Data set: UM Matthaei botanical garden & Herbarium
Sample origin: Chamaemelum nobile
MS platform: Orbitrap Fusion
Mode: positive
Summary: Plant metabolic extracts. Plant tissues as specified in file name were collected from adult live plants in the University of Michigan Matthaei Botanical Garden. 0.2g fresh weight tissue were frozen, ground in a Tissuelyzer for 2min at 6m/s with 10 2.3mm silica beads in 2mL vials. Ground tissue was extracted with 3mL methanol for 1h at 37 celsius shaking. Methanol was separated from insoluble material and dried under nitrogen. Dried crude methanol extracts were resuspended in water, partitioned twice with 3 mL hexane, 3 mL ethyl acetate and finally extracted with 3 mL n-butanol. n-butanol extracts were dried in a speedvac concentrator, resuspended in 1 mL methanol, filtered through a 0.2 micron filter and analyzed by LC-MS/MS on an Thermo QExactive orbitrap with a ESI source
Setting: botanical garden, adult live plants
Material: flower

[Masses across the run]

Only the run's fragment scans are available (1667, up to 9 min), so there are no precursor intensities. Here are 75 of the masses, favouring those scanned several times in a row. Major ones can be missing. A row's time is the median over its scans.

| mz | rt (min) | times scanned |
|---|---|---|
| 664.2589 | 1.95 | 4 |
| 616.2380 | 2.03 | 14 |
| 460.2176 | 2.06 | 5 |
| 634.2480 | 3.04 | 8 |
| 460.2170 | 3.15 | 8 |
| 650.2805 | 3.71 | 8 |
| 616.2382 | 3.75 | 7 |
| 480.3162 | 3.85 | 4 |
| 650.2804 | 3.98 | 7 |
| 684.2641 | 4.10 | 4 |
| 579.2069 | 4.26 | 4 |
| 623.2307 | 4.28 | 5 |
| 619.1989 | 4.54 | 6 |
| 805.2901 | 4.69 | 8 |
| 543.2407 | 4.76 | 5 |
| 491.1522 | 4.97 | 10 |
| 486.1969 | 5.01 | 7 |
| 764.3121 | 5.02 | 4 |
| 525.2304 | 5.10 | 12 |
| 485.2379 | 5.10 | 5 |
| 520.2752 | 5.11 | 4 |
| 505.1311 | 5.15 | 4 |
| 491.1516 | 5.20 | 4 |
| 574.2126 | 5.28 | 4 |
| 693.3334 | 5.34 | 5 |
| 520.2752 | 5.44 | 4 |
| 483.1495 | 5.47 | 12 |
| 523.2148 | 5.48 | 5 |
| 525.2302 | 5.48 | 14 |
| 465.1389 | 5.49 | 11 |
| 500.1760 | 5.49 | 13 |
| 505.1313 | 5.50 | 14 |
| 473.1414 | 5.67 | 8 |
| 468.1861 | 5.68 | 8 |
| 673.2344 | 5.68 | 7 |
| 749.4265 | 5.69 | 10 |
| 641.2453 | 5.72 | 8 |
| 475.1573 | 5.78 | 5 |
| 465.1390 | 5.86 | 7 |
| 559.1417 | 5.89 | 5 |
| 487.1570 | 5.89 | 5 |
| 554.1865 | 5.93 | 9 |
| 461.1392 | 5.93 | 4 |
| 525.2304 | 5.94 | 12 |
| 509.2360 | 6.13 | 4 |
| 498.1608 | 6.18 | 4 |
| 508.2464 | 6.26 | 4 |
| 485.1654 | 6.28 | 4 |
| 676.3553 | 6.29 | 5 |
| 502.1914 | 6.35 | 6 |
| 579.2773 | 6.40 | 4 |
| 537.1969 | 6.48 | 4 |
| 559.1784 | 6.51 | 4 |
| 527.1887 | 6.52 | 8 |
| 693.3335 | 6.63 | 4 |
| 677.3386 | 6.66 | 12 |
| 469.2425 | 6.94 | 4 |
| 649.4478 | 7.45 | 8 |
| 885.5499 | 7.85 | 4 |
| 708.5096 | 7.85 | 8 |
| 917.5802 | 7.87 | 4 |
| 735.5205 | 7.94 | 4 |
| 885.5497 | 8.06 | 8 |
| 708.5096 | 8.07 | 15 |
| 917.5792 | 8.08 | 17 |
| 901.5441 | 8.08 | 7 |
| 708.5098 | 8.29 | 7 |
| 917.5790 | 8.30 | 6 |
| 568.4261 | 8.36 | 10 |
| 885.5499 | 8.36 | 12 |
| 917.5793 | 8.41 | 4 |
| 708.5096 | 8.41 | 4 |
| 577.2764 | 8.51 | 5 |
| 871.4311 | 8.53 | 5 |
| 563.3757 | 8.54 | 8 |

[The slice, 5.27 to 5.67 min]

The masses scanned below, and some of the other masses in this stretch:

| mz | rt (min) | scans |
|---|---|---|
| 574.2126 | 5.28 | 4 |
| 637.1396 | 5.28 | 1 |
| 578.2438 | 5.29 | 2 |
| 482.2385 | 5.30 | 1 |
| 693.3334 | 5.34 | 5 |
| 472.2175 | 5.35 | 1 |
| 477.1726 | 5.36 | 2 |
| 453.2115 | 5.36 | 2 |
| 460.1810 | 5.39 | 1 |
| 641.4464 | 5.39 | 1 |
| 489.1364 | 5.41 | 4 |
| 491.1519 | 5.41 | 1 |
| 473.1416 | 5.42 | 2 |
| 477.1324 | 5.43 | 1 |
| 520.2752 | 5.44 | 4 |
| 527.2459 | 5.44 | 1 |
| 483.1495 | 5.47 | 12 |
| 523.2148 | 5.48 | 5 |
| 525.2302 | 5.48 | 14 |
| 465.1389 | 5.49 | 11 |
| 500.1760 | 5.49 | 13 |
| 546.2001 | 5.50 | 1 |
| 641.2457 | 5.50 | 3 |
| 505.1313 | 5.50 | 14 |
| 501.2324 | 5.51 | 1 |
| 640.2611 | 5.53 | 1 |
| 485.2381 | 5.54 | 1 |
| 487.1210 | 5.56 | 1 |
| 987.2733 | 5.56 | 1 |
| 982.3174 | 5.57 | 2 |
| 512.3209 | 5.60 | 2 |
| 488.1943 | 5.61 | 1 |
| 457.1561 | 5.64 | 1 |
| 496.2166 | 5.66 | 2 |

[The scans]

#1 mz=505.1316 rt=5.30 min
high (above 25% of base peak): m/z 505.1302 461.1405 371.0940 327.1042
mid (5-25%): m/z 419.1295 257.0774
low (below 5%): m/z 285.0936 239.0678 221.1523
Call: Likely formula C22H26O12 ([M+Na]+, ion C22H26NaO12+).
Peak assignments:
239.0678 C13H12NaO3+
257.0774 C13H14NaO4+
285.0936 C11H18NaO7+
327.1042 C13H20NaO8+
371.0940 C14H20NaO10+
419.1295 C19H24NaO9+ loss of C3H2O3
461.1405 C21H26NaO10+ loss of CO2
505.1302 precursor

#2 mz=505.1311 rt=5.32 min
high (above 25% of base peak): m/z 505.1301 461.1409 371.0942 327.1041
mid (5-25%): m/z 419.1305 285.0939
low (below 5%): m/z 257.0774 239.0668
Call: Likely formula C22H26O12 ([M+Na]+, ion C22H26NaO12+).
Peak assignments:
257.0774 C13H14NaO4+
285.0939 C11H18NaO7+
327.1041 C13H20NaO8+
371.0942 C14H20NaO10+
419.1305 C19H24NaO9+ loss of C3H2O3
461.1409 C21H26NaO10+ loss of CO2
505.1301 precursor

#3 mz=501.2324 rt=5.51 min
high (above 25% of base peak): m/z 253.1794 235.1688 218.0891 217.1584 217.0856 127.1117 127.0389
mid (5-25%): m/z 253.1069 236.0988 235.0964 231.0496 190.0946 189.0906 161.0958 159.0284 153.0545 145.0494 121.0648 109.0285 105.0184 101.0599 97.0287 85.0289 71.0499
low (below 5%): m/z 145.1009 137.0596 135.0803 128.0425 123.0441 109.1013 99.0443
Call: Tentative composition C24H37O11+.
Peak assignments:
71.0499 C4H7O+
85.0289 C4H5O2+
97.0287 C5H5O2+
99.0443 C5H7O2+
101.0599 C5H9O2+
105.0184 C3H5O4+
109.0285 C6H5O2+
109.1013 C8H13+
121.0648 C8H9O+
123.0441 C7H7O2+
127.0389 C6H7O3+
127.1117 C8H15O+
135.0803 C9H11O+
137.0596 C8H9O2+
145.0494 C6H9O4+
145.1009 C11H13+
153.0545 C8H9O3+
159.0284 C6H7O5+
161.0958 C11H13O+
189.0906 C12H13O2+
217.0856 C13H13O3+
217.1584 C15H21O+
231.0496 C9H11O7+
235.0964 C13H15O4+
235.1688 C15H23O2+
253.1069 C13H17O5+
253.1794 C15H25O3+

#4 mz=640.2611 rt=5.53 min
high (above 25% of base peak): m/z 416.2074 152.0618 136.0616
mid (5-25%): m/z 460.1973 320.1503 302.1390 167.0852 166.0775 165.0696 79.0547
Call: Tentative composition C30H42NO14+. A better scan would help confirm this.
Peak assignments:
79.0547 C6H7+
152.0618 C12H8+•
165.0696 C13H9+
167.0852 C13H11+
302.1390 C17H20NO4+
320.1503 C17H22NO5+
416.2074 C23H30NO6+
460.1973 C24H30NO8+

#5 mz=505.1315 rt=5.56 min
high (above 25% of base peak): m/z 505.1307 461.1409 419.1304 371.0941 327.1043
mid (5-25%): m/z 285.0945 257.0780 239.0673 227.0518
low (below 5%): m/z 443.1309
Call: Likely formula C22H26O12 ([M+Na]+, ion C22H26NaO12+).
Peak assignments:
227.0518 C8H12NaO6+
239.0673 C13H12NaO3+
257.0780 C13H14NaO4+
285.0945 C11H18NaO7+
327.1043 C13H20NaO8+
371.0941 C14H20NaO10+
419.1304 C19H24NaO9+ loss of C3H2O3
443.1309 C21H24NaO9+ loss of CH2O3
461.1409 C21H26NaO10+ loss of CO2
505.1307 precursor

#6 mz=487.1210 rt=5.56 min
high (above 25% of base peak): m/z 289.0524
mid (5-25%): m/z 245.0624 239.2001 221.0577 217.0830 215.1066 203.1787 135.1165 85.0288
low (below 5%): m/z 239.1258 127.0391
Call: Tentative composition C22H24NaO11+.
Peak assignments:
85.0288 C4H5O2+
127.0391 C6H7O3+
135.1165 C10H15+
215.1066 C14H15O2+
217.0830 C11H14NaO3+
221.0577 C13H10NaO2+
245.0624 C8H14NaO7+
289.0524 C9H14NaO9+

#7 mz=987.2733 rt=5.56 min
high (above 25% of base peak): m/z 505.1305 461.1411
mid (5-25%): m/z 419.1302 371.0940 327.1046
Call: This mass peaks at the same time as that of scan 1, and together they fit one molecule, C22H26O12, as [M+Na]+ there and [2M+Na]+ here. The ion is then C44H52NaO24+.
Peak assignments:
327.1046 C13H20NaO8+
371.0940 C14H20NaO10+

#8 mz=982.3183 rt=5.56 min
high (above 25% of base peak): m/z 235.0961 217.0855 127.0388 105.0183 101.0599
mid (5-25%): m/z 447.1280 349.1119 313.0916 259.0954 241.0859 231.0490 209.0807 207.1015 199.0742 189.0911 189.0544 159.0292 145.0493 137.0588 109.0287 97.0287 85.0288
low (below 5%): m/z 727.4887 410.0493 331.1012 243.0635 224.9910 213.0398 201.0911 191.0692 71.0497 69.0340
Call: Small ions: 109.0287 C6H5O2+, 105.0183 C3H5O4+, 101.0599 C5H9O2+, 97.0287 C5H5O2+, 85.0288 C4H5O2+.

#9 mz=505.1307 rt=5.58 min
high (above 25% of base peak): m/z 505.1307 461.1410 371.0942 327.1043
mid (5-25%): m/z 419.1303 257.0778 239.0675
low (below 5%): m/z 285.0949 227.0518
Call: Likely formula C22H26O12 ([M+Na]+, ion C22H26NaO12+).
Peak assignments:
227.0518 C8H12NaO6+
239.0675 C13H12NaO3+
257.0778 C13H14NaO4+
285.0949 C11H18NaO7+
327.1043 C13H20NaO8+
371.0942 C14H20NaO10+
419.1303 C19H24NaO9+ loss of C3H2O3
461.1410 C21H26NaO10+ loss of CO2
505.1307 precursor

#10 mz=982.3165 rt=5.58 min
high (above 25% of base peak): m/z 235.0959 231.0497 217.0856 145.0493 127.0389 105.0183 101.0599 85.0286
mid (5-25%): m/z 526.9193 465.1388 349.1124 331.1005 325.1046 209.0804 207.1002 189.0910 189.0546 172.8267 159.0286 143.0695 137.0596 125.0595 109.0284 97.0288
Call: Tentative composition C44H56NO24+. This ion alone may not settle the call.
Peak assignments:
85.0286 C4H5O2+
97.0288 C5H5O2+
101.0599 C5H9O2+
105.0183 C3H5O4+
109.0284 C6H5O2+
125.0595 C7H9O2+
127.0389 C6H7O3+
137.0596 C8H9O2+
143.0695 C7H11O3+
145.0493 C6H9O4+
159.0286 C6H7O5+
189.0546 C11H9O3+
189.0910 C12H13O2+
209.0804 C11H13O4+
217.0856 C13H13O3+
231.0497 C9H11O7+
235.0959 C13H15O4+
331.1005 C24H13NO+•
349.1124 C14H21O10+
465.1388 C22H25O11+

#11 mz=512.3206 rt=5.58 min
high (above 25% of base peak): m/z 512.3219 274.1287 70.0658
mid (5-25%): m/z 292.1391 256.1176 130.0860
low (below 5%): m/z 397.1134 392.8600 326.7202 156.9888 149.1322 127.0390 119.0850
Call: Tentative composition C27H46NO8+.
Peak assignments:
70.0658 C4H8N+
119.0850 C9H11+
127.0390 C6H7O3+
130.0860 C6H12NO2+
149.1322 C11H17+
256.1176 C12H18NO5+
274.1287 C12H20NO6+
292.1391 C12H22NO7+
512.3219 precursor

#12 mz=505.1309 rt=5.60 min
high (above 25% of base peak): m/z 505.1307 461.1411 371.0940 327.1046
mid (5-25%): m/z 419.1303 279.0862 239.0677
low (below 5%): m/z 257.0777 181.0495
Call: Likely formula C22H26O12 ([M+Na]+, ion C22H26NaO12+).
Peak assignments:
181.0495 C9H9O4+
239.0677 C13H12NaO3+
257.0777 C13H14NaO4+
279.0862 C14H15O6+
327.1046 C13H20NaO8+
371.0940 C14H20NaO10+
419.1303 C19H24NaO9+ loss of C3H2O3
461.1411 C21H26NaO10+ loss of CO2
505.1307 precursor

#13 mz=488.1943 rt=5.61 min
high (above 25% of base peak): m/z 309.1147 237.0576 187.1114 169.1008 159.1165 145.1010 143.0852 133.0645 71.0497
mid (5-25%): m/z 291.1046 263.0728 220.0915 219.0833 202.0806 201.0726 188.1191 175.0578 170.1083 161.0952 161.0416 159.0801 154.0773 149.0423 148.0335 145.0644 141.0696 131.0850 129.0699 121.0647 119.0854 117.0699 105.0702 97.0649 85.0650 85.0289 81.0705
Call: Ranked ion formulas (unconfirmed): C22H34NO9S+, score 0.62. If C22H34NO9S+: assigned ions: 309.1147 C16H21O4S+, 291.1046 C16H19O3S+, 263.0728 C14H15O3S+, 237.0576 C12H13O3S+, 219.0833 C13H15OS+, 201.0726 C13H13S+, 187.1114 C13H15O+, 175.0578 C11H11S+, 169.1008 C13H13+, 161.0416 C10H9S+, 159.1165 C12H15+, 159.0801 C11H11O+, 149.0423 C9H9S+, 145.1010 C11H13+, 145.0644 C10H9O+, 143.0852 C11H11+, 141.0696 C11H9+, 133.0645 C9H9O+, 131.0850 C10H11+, 129.0699 C10H9+, 121.0647 C8H9O+, 119.0854 C9H11+, 117.0699 C9H9+, 105.0702 C8H9+, 97.0649 C6H9O+, 85.0650 C5H9O+, 85.0289 C4H5O2+, 81.0705 C6H9+, 71.0497 C4H7O+.

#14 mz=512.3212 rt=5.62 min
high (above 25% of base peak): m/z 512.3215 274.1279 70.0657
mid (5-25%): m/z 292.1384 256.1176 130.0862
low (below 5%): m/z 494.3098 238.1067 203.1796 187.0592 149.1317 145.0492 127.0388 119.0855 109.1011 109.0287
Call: Tentative composition C27H46NO8+.
Peak assignments:
70.0657 C4H8N+
109.0287 C6H5O2+
109.1011 C8H13+
119.0855 C9H11+
127.0388 C6H7O3+
130.0862 C6H12NO2+
145.0492 C6H9O4+
149.1317 C11H17+
203.1796 C15H23+
238.1067 C12H16NO4+
256.1176 C12H18NO5+
274.1279 C12H20NO6+
292.1384 C12H22NO7+
494.3098 C27H44NO7+ loss of H2O
512.3215 precursor

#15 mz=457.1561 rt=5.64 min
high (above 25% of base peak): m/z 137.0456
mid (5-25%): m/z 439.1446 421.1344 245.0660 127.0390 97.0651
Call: Likely formula C18H24N4O10 ([M+H]+, ion C18H25N4O10+).
Peak assignments:
97.0651 C6H9O+
127.0390 C6H7O3+
137.0456 C5H5N4O+
421.1344 C18H21N4O8+ loss of 2 H2O
439.1446 C18H23N4O9+ loss of H2O

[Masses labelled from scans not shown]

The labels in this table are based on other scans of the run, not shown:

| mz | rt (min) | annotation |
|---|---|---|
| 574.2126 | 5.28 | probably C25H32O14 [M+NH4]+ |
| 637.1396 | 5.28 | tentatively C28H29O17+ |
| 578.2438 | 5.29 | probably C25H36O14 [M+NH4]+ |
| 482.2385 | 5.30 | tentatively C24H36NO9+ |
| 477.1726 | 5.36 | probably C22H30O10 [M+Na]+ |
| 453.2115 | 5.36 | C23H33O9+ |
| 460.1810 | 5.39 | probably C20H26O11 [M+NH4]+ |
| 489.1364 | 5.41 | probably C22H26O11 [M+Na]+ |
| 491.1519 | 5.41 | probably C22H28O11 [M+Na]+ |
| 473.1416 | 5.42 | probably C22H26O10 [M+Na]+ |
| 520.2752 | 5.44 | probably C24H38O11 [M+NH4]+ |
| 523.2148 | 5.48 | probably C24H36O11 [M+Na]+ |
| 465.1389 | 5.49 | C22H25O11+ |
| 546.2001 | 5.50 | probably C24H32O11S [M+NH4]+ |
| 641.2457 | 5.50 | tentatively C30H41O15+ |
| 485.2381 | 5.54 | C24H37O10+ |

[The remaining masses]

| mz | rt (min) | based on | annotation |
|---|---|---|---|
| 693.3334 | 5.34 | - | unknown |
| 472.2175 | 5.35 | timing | probably [M+NH4]+ of the molecule that gives 477.1726 (C22H30O10) |
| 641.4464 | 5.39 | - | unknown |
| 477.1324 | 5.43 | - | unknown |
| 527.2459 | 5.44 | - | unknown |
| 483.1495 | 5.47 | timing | probably [M+H]+ of the molecule that gives 505.1313 (C22H26O12) |
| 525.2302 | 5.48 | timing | probably [M+Na]+ of the molecule that gives 520.2752 (C24H38O11) |
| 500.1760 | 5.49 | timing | probably [M+NH4]+ of the molecule that gives 505.1313 (C22H26O12) |
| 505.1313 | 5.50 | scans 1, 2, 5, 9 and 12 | probably C22H26O12 [M+Na]+ |
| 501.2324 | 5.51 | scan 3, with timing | probably [M+H]+ of the molecule that gives 523.2148 (C24H36O11) |
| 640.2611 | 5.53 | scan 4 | tentatively C30H42NO14+ |
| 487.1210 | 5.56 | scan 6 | tentatively C22H24NaO11+ |
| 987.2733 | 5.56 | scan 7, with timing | probably [2M+Na]+ of the molecule that gives 505.1313 (C22H26O12) |
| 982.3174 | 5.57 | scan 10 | tentatively C44H56NO24+ |
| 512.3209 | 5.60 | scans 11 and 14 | tentatively C27H46NO8+ |
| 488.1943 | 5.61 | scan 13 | unknown |
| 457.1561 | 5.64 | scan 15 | probably C18H24N4O10 [M+H]+ |
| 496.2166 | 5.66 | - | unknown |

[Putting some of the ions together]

- At 5.36 min, 2 masses probably come from one molecule, C22H30O10: 477.1726 [M+Na]+ and 472.2175 [M+NH4]+.
- At 5.44 min, 2 masses probably come from one molecule, C24H38O11: 520.2752 [M+NH4]+ and 525.2302 [M+Na]+.
- At 5.48 min, 2 masses probably come from one molecule, C24H36O11: 523.2148 [M+Na]+ and 501.2324 [M+H]+.
- At 5.50 min, 4 masses probably come from one molecule, C22H26O12: 505.1313 [M+Na]+, 483.1495 [M+H]+, 500.1760 [M+NH4]+ and 987.2733 [2M+Na]+.